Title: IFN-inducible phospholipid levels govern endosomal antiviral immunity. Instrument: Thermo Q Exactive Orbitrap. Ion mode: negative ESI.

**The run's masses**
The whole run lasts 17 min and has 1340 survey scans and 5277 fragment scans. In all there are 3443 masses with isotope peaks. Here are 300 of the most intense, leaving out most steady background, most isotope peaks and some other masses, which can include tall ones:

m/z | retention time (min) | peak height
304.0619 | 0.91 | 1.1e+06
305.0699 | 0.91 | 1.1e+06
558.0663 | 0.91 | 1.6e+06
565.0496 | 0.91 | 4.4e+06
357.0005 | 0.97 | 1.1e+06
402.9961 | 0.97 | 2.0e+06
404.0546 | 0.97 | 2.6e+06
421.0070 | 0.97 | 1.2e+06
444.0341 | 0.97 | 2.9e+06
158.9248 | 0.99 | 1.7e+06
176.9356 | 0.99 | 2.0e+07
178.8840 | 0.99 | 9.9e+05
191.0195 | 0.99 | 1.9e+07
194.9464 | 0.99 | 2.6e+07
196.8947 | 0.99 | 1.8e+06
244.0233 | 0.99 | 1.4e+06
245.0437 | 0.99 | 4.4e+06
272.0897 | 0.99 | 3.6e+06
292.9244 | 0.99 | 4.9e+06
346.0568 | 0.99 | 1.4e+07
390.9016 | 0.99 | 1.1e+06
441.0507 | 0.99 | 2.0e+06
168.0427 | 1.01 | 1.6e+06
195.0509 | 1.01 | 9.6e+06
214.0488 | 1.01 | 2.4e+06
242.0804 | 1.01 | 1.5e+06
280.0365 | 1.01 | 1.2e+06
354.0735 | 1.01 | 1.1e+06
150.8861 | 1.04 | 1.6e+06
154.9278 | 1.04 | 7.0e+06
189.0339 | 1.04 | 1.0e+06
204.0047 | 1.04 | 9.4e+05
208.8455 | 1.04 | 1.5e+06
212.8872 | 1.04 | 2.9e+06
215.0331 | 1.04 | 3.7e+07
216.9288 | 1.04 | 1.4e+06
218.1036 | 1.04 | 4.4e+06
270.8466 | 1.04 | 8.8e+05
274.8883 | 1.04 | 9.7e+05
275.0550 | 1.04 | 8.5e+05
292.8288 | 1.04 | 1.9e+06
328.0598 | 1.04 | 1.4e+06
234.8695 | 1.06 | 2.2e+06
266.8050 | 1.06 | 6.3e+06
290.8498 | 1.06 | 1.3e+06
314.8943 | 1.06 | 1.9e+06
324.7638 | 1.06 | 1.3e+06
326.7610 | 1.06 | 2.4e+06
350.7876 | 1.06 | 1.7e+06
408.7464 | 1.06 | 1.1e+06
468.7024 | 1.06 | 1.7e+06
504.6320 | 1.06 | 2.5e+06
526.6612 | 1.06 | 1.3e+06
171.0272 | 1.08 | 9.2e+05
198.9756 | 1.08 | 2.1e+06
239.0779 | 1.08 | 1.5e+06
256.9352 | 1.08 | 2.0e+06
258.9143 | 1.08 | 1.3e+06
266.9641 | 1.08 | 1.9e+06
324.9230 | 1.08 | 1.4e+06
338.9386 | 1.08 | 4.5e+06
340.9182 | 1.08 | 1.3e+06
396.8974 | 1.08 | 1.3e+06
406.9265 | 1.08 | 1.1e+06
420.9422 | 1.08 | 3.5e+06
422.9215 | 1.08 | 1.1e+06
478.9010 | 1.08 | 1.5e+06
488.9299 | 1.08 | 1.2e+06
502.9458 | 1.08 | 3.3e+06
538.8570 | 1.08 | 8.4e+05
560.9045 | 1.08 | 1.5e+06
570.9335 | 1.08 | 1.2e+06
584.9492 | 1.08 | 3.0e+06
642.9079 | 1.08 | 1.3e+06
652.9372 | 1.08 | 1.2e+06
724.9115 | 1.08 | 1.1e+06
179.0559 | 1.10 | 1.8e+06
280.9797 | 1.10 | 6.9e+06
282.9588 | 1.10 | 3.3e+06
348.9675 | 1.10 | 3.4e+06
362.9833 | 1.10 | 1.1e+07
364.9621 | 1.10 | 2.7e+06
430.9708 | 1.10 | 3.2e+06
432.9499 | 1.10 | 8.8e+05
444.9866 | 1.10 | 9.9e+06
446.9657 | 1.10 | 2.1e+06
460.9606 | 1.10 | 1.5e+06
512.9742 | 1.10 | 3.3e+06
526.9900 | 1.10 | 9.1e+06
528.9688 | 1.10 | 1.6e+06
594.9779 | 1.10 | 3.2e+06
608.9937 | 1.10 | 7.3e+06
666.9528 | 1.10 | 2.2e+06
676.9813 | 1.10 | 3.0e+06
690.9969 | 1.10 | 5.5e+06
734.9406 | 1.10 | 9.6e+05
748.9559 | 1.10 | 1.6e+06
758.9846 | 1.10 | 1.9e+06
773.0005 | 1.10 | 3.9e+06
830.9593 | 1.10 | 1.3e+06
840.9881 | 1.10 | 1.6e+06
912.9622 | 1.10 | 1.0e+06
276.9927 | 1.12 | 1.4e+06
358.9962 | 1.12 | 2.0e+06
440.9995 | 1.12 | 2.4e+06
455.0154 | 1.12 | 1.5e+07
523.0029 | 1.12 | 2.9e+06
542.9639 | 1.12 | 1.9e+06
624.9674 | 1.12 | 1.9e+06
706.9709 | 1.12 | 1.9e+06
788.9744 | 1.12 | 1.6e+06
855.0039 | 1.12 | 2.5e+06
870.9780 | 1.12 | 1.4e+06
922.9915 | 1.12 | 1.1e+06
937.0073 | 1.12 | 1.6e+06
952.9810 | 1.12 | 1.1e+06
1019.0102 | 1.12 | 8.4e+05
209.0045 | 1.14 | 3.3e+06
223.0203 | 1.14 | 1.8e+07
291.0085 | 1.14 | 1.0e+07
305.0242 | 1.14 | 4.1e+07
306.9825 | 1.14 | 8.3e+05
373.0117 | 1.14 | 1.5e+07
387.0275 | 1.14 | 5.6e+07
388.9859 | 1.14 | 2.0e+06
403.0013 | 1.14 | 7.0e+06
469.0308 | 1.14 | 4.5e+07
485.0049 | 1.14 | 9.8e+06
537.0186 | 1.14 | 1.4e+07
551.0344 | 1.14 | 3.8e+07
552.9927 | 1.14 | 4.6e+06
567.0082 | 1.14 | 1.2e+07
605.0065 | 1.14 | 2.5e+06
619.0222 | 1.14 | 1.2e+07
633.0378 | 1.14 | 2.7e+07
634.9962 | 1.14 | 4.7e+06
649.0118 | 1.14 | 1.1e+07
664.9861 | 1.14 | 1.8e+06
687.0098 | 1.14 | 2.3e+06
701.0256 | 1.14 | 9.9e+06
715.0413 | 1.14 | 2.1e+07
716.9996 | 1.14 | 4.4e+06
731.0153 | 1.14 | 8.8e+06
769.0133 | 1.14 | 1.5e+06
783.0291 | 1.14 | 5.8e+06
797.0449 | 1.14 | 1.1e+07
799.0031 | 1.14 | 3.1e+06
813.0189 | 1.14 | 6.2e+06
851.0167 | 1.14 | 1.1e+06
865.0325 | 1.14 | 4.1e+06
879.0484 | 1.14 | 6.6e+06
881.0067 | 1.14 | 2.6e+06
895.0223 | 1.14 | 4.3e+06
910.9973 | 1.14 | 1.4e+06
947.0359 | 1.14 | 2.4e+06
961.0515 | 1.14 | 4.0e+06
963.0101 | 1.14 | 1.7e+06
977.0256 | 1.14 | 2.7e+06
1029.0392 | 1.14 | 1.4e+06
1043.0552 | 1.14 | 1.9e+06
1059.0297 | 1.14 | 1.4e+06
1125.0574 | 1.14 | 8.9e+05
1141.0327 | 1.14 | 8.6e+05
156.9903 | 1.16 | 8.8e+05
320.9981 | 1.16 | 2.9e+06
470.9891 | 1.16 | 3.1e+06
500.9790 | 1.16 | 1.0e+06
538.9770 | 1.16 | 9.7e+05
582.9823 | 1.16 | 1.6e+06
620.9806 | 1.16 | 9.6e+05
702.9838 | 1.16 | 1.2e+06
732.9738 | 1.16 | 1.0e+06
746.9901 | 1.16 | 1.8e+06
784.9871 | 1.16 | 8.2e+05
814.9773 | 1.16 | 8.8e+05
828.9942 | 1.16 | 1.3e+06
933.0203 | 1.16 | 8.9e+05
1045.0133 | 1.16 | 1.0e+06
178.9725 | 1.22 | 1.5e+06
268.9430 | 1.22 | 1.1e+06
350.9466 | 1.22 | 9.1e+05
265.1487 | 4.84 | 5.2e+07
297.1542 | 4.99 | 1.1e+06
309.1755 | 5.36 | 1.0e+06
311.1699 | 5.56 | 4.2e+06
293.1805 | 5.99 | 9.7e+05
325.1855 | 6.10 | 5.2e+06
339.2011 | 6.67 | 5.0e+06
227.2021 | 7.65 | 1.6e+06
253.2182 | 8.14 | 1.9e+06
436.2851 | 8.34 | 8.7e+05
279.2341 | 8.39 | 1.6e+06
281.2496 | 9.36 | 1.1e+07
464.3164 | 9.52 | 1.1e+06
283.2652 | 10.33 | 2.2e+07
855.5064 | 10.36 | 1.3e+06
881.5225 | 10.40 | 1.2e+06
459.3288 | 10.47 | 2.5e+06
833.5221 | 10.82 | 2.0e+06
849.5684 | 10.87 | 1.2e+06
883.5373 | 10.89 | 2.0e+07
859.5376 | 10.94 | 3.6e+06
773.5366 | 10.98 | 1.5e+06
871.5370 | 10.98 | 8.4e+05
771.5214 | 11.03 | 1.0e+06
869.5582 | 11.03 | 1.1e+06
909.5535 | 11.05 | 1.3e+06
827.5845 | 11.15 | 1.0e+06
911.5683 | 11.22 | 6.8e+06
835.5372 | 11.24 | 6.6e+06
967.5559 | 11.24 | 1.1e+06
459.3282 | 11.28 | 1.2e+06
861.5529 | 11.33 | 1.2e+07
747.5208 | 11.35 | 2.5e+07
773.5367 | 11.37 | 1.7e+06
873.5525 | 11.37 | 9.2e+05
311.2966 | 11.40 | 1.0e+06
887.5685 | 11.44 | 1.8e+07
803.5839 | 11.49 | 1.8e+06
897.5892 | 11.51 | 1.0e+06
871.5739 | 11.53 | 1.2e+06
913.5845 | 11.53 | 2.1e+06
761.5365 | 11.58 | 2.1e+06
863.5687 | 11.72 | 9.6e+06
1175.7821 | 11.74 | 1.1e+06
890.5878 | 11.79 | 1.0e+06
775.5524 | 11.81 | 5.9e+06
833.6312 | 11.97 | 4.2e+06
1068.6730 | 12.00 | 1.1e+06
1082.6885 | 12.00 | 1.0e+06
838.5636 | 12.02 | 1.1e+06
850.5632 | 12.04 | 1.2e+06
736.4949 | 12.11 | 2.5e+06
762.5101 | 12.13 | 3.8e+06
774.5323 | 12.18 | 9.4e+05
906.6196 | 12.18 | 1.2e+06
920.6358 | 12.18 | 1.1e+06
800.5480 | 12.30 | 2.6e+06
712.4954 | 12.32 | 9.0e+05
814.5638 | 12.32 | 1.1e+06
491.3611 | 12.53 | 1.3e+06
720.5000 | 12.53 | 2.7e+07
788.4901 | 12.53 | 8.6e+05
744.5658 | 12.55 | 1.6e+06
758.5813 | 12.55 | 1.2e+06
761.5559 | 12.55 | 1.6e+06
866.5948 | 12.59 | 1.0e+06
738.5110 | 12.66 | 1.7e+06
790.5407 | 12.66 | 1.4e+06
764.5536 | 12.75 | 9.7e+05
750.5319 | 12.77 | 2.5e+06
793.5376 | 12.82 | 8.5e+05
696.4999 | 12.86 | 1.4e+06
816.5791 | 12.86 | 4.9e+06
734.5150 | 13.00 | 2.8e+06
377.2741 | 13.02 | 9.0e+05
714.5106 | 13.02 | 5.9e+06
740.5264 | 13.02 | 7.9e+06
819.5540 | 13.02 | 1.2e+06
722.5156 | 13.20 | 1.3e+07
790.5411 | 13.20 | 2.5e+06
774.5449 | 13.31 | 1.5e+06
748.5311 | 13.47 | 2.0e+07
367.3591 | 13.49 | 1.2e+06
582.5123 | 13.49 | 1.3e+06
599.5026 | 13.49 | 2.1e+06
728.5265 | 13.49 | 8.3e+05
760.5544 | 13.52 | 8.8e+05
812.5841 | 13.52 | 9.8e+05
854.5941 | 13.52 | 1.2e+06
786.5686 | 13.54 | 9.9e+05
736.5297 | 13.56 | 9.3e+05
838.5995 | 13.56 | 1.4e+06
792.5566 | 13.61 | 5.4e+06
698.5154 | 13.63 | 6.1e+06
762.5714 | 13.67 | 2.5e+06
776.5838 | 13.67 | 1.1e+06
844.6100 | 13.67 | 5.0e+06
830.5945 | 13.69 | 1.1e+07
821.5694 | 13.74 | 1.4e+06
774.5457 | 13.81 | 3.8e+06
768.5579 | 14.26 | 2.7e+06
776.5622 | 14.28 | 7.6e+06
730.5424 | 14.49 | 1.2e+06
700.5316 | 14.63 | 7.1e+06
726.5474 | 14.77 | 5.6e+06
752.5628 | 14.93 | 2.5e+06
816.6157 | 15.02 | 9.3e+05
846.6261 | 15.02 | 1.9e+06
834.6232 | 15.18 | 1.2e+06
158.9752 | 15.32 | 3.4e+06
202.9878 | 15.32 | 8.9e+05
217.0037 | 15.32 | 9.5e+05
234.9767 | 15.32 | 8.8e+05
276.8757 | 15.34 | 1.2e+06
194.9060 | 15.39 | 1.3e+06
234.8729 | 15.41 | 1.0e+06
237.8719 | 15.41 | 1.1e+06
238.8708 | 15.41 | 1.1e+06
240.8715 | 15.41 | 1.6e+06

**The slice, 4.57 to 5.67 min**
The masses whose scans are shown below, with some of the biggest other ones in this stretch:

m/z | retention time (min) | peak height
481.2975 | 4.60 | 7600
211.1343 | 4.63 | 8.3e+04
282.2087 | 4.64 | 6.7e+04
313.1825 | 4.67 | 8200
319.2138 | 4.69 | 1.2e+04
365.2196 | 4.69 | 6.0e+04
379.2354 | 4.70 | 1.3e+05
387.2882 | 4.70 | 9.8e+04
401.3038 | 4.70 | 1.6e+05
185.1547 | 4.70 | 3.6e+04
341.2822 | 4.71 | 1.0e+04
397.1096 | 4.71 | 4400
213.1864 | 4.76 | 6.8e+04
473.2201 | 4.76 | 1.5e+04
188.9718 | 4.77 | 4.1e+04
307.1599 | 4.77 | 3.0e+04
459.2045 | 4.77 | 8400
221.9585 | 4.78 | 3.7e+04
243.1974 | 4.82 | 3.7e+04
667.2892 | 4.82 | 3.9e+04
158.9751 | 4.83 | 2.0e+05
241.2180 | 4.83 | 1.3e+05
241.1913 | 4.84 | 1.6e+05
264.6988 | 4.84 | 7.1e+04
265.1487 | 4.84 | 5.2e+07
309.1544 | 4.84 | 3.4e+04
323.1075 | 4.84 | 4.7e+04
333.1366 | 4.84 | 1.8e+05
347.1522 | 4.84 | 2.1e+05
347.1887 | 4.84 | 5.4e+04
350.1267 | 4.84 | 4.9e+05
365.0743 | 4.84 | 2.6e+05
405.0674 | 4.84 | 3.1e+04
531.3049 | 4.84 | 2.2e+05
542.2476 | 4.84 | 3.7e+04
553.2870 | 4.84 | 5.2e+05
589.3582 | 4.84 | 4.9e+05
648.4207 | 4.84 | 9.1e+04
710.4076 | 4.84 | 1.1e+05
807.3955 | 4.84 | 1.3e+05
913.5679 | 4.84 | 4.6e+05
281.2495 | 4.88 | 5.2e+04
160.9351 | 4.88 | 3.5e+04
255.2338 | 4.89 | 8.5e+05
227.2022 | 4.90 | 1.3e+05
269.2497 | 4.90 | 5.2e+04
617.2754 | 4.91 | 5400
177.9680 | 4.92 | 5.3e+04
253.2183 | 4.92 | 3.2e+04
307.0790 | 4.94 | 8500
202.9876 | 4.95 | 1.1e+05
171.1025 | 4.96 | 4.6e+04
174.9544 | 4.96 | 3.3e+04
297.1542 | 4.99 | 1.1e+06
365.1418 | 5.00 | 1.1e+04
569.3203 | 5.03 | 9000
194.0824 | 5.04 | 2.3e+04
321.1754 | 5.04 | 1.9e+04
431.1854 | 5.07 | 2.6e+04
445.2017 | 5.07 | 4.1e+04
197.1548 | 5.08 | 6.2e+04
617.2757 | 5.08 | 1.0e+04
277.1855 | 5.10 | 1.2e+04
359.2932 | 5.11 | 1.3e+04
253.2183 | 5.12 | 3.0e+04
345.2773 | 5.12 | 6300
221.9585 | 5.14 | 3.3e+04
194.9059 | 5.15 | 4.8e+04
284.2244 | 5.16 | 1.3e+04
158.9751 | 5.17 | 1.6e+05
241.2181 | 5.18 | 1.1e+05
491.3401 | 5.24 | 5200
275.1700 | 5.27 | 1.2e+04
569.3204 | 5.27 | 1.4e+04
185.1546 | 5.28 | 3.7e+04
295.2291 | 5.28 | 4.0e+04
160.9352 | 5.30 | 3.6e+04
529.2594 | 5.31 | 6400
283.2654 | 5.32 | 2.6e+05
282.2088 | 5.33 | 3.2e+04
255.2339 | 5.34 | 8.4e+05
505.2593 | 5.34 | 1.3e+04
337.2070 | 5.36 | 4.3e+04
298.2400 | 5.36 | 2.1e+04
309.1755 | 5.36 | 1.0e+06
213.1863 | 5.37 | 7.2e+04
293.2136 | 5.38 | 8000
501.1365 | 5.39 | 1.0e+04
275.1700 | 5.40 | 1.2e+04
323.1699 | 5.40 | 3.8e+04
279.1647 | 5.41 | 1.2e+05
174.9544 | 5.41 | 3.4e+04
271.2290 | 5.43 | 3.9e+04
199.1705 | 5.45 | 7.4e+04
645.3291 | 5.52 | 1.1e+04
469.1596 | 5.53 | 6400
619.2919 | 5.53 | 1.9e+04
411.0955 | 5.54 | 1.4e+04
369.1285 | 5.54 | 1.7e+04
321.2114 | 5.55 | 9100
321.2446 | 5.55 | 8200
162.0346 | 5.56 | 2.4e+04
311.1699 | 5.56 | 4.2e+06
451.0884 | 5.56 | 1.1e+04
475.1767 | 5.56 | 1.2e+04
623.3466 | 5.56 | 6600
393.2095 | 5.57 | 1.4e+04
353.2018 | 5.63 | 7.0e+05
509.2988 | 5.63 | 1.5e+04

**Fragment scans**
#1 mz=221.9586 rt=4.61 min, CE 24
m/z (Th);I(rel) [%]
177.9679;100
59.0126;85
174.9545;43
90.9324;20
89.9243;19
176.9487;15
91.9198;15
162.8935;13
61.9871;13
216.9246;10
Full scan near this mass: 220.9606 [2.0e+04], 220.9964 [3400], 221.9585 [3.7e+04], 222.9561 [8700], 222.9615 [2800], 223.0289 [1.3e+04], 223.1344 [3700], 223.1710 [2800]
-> Likely inorganic or metal-containing ion.

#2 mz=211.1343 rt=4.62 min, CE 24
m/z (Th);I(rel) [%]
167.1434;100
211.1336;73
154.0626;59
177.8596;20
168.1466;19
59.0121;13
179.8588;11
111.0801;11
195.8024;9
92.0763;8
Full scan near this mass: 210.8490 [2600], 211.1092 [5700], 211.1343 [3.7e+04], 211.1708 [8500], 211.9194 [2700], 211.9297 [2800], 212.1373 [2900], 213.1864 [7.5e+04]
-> Losses from the precursor: CO2 to 167.1434. No confident formula. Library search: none.

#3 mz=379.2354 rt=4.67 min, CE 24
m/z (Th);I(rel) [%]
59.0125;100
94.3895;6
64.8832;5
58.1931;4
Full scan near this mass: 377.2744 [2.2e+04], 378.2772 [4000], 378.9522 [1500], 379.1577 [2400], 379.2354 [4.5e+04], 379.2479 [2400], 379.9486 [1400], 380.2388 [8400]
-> Best ion formula, uncertain: C18H35O8-. A better scan would help confirm this.

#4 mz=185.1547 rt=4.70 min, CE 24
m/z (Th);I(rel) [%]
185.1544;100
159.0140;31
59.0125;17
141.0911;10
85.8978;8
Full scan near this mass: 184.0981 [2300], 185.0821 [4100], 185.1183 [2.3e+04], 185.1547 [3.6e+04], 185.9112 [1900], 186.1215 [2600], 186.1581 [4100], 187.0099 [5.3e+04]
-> Best ion formula, uncertain: C11H21O2-. A better scan would help confirm this.

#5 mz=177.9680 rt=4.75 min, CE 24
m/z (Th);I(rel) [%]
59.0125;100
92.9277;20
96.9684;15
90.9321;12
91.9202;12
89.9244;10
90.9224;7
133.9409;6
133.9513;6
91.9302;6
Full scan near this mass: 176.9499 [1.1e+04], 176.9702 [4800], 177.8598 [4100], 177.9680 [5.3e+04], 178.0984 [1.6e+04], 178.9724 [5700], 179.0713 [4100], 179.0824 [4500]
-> Likely inorganic or metal-containing ion.

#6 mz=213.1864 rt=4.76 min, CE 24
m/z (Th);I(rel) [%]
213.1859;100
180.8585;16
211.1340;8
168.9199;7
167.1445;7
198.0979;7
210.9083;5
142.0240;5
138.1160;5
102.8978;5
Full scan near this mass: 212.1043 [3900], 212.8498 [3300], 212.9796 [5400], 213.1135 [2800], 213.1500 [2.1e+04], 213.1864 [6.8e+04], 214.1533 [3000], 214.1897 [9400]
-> Best ion formula, uncertain: C13H25O2-. A better scan would help confirm this.

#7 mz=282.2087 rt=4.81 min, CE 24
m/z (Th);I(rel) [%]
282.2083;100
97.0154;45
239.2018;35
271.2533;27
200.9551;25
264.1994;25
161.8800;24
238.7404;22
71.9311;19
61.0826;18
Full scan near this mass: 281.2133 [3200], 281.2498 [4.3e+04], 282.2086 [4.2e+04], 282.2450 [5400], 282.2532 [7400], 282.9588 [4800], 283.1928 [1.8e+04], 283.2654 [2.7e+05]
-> Best ion formula, uncertain: C16H28NO3-. A better scan would help confirm this.

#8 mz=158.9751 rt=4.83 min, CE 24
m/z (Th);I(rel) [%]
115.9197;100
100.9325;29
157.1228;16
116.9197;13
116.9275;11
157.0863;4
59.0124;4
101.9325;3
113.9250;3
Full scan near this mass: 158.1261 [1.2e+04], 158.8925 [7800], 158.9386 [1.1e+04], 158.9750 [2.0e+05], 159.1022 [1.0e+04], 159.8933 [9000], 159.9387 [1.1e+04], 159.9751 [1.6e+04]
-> Likely inorganic or metal-containing ion.

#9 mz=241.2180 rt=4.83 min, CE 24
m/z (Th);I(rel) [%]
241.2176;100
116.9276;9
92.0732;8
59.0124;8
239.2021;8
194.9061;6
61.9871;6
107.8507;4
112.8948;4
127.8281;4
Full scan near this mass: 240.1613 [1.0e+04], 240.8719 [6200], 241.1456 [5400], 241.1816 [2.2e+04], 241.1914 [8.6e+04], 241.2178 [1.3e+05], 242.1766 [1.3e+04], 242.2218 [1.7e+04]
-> Best ion formula, uncertain: C15H29O2-. A better scan would help confirm this. The spectrum may be mixed.

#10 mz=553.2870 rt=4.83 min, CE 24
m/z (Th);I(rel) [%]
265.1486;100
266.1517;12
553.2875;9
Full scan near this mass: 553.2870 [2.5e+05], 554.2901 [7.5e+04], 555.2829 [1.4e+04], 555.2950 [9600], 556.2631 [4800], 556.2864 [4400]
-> Ion formula C24H50NaO8S2-; adduct and structure open. This ion alone may not settle the call.
Peaks:
m/z 265.1486 C12H25O4S-
m/z 553.2875 C24H50NaO8S2- (precursor)

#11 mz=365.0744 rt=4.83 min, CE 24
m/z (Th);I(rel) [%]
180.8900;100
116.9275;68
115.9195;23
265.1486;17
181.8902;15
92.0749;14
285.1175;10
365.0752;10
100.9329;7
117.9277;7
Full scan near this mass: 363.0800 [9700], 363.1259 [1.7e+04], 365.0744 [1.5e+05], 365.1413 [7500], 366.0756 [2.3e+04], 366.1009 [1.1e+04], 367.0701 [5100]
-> Likely inorganic or metal-containing ion.

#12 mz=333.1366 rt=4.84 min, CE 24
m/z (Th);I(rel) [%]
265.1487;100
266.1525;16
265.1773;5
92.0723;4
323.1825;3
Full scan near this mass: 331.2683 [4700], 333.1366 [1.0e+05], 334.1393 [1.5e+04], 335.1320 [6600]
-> [M-H+HCOONa]- of C12H26O4S; probably Dodecyl sulfate, CCCCCCCCCCCCOS(=O)(=O)O or a near isomer. This ion alone may not settle the call.
Peaks:
m/z 265.1487 C12H25O4S- (loss of CHNaO2)

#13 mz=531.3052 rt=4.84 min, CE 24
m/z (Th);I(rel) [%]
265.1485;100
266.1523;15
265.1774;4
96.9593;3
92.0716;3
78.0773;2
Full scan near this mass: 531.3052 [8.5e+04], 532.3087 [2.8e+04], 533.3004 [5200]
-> Appears at about the same time as scan 12, and together they fit one molecule, C12H26O4S, as [M-H+HCOONa]- there and [2M-H]- here. The ion is then C24H51O8S2-.
Peaks:
m/z 265.1485 C12H25O4S-

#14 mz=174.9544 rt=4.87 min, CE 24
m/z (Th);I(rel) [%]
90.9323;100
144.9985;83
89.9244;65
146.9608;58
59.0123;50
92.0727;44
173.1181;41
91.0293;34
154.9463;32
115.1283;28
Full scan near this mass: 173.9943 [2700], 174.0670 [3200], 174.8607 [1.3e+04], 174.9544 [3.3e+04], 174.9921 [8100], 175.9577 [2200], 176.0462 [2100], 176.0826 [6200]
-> Likely inorganic or metal-containing ion.

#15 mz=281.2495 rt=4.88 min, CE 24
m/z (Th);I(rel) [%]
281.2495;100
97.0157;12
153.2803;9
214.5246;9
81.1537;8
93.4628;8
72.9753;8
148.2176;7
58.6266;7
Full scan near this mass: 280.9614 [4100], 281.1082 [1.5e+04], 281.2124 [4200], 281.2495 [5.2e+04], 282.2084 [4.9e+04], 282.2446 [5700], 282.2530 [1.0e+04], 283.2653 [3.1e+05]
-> Best ion formula, uncertain: C18H33O2-. A better scan would help confirm this.

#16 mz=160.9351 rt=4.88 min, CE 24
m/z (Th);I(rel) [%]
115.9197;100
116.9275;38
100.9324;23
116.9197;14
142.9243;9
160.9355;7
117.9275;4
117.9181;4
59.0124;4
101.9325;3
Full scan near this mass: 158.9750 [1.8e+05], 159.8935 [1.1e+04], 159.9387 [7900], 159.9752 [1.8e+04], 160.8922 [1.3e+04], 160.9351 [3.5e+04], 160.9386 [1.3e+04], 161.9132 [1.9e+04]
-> Likely inorganic or metal-containing ion. The spectrum may be mixed.

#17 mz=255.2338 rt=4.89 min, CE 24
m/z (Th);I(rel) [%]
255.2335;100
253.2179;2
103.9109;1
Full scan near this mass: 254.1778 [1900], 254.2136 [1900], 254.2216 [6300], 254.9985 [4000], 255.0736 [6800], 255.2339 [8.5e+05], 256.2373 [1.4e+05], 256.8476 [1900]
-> Best ion formula, uncertain: C16H31O2-. A better scan would help confirm this.

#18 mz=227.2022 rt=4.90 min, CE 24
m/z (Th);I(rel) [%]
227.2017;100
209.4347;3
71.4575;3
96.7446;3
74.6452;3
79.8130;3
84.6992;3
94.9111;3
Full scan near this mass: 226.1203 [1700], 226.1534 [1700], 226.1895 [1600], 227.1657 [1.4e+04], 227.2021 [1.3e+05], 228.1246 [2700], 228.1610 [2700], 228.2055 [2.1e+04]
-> Best ion formula, uncertain: C14H27O2-. A better scan would help confirm this.

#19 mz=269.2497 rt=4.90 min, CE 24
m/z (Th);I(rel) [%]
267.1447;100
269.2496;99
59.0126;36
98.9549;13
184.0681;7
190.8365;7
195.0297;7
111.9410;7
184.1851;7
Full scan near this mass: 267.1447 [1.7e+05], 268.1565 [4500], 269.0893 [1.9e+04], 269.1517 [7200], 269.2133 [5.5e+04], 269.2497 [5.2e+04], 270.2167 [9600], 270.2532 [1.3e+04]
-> Ion formula C17H33O2-; adduct and structure open. A better scan would help confirm this. The spectrum may be mixed.

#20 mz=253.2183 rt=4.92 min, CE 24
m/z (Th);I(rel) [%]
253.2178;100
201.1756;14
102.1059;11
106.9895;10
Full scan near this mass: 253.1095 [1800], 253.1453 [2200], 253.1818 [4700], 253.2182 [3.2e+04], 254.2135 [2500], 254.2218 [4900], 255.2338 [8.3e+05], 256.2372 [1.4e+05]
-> Best ion formula, uncertain: C16H29O2-.

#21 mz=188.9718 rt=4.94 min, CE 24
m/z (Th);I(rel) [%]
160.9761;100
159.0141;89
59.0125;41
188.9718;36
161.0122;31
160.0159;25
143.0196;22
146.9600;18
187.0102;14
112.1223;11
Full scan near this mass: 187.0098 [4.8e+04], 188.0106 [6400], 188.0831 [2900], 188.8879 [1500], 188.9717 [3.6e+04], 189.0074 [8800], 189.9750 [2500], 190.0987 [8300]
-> Losses from the precursor: CO to 160.9761, C2H2O to 146.9600. No confident formula. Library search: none.

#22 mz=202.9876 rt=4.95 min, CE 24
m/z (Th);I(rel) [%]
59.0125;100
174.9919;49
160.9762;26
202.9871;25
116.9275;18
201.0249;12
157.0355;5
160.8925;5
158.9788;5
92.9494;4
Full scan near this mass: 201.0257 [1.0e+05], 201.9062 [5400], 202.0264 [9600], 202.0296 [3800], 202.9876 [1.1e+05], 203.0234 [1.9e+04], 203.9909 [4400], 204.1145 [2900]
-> Losses from the precursor: CO to 174.9919, C2H2O to 160.9762. No confident formula. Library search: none.

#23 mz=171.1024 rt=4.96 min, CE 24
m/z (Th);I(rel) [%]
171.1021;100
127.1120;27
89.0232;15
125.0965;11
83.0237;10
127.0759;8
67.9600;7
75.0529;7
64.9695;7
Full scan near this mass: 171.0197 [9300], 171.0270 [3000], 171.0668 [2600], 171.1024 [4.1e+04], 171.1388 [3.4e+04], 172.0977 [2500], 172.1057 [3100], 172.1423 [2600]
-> Losses from the precursor: CO2 to 127.1120, CH2O2 to 125.0965. No confident formula. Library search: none. The spectrum may be mixed.

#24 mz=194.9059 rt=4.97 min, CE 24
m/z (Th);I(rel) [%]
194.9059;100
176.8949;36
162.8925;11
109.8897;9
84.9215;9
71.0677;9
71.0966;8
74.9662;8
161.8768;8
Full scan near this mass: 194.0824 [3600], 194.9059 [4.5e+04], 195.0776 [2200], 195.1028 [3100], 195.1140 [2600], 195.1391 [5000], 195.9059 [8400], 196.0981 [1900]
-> Likely inorganic or metal-containing ion.

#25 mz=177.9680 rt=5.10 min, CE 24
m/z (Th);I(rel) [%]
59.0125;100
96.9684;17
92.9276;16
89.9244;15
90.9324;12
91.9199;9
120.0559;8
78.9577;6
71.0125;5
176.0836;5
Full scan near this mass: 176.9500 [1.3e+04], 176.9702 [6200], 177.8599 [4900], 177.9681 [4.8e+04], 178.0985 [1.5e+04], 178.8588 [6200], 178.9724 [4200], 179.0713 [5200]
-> Likely inorganic or metal-containing ion.

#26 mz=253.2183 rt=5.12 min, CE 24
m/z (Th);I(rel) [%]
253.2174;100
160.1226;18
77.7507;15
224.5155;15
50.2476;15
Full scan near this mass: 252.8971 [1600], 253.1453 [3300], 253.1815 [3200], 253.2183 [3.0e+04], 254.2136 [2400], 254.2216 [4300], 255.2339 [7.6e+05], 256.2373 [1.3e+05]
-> Best ion formula, uncertain: C16H29O2-. A better scan would help confirm this.

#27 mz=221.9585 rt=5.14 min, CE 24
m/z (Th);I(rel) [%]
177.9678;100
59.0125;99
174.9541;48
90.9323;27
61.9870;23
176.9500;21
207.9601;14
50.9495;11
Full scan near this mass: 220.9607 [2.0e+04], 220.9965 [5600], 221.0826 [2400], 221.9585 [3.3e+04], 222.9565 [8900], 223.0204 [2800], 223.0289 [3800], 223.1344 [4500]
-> Likely inorganic or metal-containing ion.

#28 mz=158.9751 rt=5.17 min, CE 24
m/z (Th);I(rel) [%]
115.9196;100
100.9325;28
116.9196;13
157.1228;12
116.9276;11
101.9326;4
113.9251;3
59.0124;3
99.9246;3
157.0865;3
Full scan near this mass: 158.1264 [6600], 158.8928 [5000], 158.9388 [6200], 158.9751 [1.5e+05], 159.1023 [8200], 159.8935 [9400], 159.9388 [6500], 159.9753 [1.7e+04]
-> Likely inorganic or metal-containing ion.

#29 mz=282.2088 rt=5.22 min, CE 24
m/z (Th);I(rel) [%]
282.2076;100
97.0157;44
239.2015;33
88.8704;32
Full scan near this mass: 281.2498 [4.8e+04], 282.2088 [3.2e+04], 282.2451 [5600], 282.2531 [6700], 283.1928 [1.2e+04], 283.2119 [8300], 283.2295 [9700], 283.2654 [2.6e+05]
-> Best ion formula, uncertain: C16H28NO3-. A better scan would help confirm this.

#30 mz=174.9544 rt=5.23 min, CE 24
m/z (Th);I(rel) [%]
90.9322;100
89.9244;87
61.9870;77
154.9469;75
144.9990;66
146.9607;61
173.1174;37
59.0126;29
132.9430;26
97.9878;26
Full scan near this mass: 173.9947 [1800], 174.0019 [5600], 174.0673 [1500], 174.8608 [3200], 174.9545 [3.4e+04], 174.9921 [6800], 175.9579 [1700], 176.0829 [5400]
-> Likely inorganic or metal-containing ion.

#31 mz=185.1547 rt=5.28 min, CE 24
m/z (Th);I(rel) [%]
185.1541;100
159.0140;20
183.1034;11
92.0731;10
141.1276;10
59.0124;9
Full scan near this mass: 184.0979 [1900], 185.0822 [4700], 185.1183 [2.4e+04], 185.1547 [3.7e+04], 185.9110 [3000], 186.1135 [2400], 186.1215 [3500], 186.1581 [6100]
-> Best ion formula, uncertain: C11H21O2-. A better scan would help confirm this.

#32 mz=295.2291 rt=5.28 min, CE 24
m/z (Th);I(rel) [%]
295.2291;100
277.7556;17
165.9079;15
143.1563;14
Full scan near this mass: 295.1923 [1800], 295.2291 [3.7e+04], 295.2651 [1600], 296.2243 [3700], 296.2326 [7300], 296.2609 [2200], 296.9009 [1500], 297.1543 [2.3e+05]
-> Best ion formula, uncertain: C18H31O3-.

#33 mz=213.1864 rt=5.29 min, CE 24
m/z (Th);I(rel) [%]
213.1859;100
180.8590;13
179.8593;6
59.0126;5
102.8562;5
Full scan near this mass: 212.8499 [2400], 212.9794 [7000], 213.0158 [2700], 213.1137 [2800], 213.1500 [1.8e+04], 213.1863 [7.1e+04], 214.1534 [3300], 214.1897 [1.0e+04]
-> Ion formula C13H25O2-; adduct and structure open. A better scan would help confirm this.

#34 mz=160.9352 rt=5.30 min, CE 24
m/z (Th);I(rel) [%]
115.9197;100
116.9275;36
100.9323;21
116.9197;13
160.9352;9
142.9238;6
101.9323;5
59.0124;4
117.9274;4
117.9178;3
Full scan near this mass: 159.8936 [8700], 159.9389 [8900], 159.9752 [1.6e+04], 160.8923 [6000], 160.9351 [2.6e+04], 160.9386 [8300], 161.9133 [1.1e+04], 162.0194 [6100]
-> Likely inorganic or metal-containing ion. The spectrum may be mixed.

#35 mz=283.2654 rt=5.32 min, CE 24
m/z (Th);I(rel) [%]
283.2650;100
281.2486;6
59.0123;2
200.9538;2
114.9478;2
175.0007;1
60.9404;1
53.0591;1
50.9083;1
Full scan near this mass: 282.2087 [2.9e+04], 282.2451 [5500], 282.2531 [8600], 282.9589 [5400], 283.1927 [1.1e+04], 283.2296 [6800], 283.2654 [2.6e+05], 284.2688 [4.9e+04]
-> Ion C18H35O2-, likely [M-H]- of C18H36O2; structure open.

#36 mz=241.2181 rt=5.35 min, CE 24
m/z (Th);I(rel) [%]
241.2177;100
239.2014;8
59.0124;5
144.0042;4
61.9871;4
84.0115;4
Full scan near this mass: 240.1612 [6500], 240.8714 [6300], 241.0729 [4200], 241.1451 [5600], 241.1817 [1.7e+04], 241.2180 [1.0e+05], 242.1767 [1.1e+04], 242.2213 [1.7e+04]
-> Ion formula C15H29O2-; adduct and structure open.

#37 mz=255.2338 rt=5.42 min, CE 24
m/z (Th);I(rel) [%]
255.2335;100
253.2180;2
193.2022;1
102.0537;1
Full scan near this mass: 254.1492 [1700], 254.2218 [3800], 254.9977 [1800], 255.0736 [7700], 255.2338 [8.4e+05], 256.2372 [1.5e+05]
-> Ion C16H31O2-, likely [M-H]- of C16H32O2; structure open.

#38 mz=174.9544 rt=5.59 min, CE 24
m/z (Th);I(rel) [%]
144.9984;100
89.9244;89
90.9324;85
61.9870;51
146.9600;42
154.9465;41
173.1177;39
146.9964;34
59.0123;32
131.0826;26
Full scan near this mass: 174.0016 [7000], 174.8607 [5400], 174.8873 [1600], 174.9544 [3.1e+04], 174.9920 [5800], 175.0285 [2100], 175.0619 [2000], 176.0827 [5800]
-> Likely inorganic or metal-containing ion.

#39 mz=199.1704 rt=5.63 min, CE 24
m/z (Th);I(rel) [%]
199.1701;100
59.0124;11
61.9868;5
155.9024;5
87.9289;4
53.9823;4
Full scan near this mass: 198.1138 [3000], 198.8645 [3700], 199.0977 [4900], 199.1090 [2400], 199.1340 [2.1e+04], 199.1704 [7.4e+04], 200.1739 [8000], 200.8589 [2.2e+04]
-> Best ion formula, uncertain: C12H23O2-. A better scan would help confirm this.

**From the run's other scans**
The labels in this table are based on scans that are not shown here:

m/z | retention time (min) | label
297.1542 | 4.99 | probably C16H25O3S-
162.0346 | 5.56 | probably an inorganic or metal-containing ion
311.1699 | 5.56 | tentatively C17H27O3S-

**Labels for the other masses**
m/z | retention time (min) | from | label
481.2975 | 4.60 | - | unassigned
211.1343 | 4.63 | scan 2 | unassigned
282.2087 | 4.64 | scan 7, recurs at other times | tentatively C16H28NO3- (perhaps background, or a peak's tail)
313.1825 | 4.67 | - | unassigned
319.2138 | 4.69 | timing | probably [M-H]- of the molecule that gives 379.2354 (tentatively C16H32O6)
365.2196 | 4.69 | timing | probably [M+HCOO]- of the molecule that gives 379.2354 (tentatively C16H32O6)
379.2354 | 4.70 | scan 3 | tentatively C18H35O8-, which with 319.2138 and 365.2196 fits [M+CH3COO]- of C16H32O6
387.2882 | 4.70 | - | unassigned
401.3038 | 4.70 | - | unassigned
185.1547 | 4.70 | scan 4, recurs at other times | tentatively C11H21O2- (perhaps background, or a peak's tail)
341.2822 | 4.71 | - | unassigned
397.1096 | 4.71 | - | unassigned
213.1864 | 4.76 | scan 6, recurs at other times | tentatively C13H25O2- (perhaps background, or a peak's tail)
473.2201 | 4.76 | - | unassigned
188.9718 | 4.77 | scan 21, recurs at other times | unassigned (perhaps background, or a peak's tail)
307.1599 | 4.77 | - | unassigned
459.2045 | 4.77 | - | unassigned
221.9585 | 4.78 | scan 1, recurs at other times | probably an inorganic or metal-containing ion (perhaps background, or a peak's tail)
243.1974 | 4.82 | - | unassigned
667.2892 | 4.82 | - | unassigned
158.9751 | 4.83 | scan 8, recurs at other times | probably an inorganic or metal-containing ion (perhaps background, or a peak's tail)
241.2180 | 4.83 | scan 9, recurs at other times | tentatively C15H29O2- (the spectrum may be mixed) (perhaps background, or a peak's tail)
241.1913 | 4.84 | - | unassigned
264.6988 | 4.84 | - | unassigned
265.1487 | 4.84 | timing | probably [M-H]- of the molecule that gives 333.1366 (likely Dodecyl sulfate or an isomer), usually a lab contaminant
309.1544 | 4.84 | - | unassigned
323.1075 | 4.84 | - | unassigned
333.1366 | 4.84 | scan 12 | likely Dodecyl sulfate or an isomer, C12H26O4S [M-H+HCOONa]-, usually a lab contaminant
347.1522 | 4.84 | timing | probably [M-H+CH3COONa]- of the molecule that gives 333.1366 (likely Dodecyl sulfate or an isomer), usually a lab contaminant
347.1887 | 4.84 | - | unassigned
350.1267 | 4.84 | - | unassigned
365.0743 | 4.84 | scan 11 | probably an inorganic or metal-containing ion
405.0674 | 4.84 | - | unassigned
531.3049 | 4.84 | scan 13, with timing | probably [2M-H]- of the molecule that gives 333.1366 (likely Dodecyl sulfate or an isomer), usually a lab contaminant
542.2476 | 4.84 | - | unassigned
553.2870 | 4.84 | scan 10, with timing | probably [2M+Na-2H]- of the molecule that gives 333.1366 (likely Dodecyl sulfate or an isomer), usually a lab contaminant
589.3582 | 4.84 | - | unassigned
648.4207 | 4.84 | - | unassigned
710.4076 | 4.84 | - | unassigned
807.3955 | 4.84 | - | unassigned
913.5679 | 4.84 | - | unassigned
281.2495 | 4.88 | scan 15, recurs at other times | tentatively C18H33O2- (perhaps background, or a peak's tail)
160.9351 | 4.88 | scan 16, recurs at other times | probably an inorganic or metal-containing ion (perhaps background, or a peak's tail)
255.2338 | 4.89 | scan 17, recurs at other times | tentatively C16H31O2- (perhaps background, or a peak's tail)
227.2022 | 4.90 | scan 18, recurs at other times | tentatively C14H27O2- (perhaps background, or a peak's tail)
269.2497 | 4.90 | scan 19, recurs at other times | probably C17H33O2- (the spectrum may be mixed) (perhaps background, or a peak's tail)
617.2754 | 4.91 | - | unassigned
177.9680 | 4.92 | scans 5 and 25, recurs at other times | probably an inorganic or metal-containing ion (perhaps background, or a peak's tail)
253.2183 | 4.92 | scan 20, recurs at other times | tentatively C16H29O2- (perhaps background, or a peak's tail)
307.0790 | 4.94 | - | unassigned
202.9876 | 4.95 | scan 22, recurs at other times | unassigned (perhaps background, or a peak's tail)
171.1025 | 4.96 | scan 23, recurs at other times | unassigned (perhaps background, or a peak's tail)
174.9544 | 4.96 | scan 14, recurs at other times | probably an inorganic or metal-containing ion (perhaps background, or a peak's tail)
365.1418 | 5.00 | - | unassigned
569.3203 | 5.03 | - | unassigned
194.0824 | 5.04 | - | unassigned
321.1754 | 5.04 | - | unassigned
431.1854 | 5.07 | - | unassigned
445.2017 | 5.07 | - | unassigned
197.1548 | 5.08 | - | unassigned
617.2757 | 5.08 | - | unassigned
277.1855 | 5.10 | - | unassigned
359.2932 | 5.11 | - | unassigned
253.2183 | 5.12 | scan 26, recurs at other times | tentatively C16H29O2- (perhaps background, or a peak's tail)
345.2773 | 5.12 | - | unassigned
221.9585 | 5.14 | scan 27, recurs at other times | probably an inorganic or metal-containing ion (perhaps background, or a peak's tail)
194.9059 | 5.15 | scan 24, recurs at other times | probably an inorganic or metal-containing ion (perhaps background, or a peak's tail)
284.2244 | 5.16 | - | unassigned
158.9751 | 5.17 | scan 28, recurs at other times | probably an inorganic or metal-containing ion (perhaps background, or a peak's tail)
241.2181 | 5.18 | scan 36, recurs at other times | probably C15H29O2- (perhaps background, or a peak's tail)
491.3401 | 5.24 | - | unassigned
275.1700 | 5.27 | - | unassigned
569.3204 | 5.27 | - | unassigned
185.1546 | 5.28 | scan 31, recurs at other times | tentatively C11H21O2- (perhaps background, or a peak's tail)
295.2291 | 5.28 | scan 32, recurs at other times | tentatively C18H31O3- (perhaps background, or a peak's tail)
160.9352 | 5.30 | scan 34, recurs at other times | probably an inorganic or metal-containing ion (perhaps background, or a peak's tail)
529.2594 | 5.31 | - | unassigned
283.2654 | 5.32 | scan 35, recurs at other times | probably C18H36O2 [M-H]- (perhaps background, or a peak's tail)
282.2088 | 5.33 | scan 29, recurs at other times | tentatively C16H28NO3- (perhaps background, or a peak's tail)
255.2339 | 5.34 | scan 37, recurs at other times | probably C16H32O2 [M-H]- (perhaps background, or a peak's tail)
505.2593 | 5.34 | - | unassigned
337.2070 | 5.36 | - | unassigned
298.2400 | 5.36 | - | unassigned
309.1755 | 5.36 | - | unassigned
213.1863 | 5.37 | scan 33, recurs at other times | probably C13H25O2- (perhaps background, or a peak's tail)
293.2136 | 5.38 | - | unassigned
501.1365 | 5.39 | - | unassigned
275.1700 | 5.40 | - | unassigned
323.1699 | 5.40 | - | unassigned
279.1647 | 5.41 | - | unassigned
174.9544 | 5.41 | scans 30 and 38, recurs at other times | probably an inorganic or metal-containing ion (perhaps background, or a peak's tail)
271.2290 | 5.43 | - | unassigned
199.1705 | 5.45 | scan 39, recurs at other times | tentatively C12H23O2- (perhaps background, or a peak's tail)
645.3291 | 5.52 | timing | probably [2M+Na-2H]- of the molecule that gives 311.1699 (tentatively C17H28O3S)
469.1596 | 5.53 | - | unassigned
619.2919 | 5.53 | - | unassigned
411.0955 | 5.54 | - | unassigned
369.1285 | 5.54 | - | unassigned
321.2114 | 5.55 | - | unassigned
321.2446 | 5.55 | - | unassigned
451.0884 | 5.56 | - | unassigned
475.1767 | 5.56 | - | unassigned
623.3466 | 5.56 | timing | probably [2M-H]- of the molecule that gives 311.1699 (tentatively C17H28O3S)
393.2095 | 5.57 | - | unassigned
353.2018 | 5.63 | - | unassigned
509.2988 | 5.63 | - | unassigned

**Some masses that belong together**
- At 4.70 min, 3 masses probably come from one molecule, C16H32O6: 379.2354 [M+CH3COO]-, 319.2138 [M-H]- and 365.2196 [M+HCOO]-.
- At 4.84 min, 5 masses probably come from one molecule, likely Dodecyl sulfate or an isomer (C12H26O4S), usually a lab contaminant: 333.1366 [M-H+HCOONa]-, 265.1487 [M-H]-, 347.1522 [M-H+CH3COONa]-, 531.3049 [2M-H]- and 553.2870 [2M+Na-2H]-.
- At 5.56 min, 3 masses probably come from one molecule, C17H28O3S: 311.1699 [M-H]-, 623.3466 [2M-H]- and 645.3291 [2M+Na-2H]-.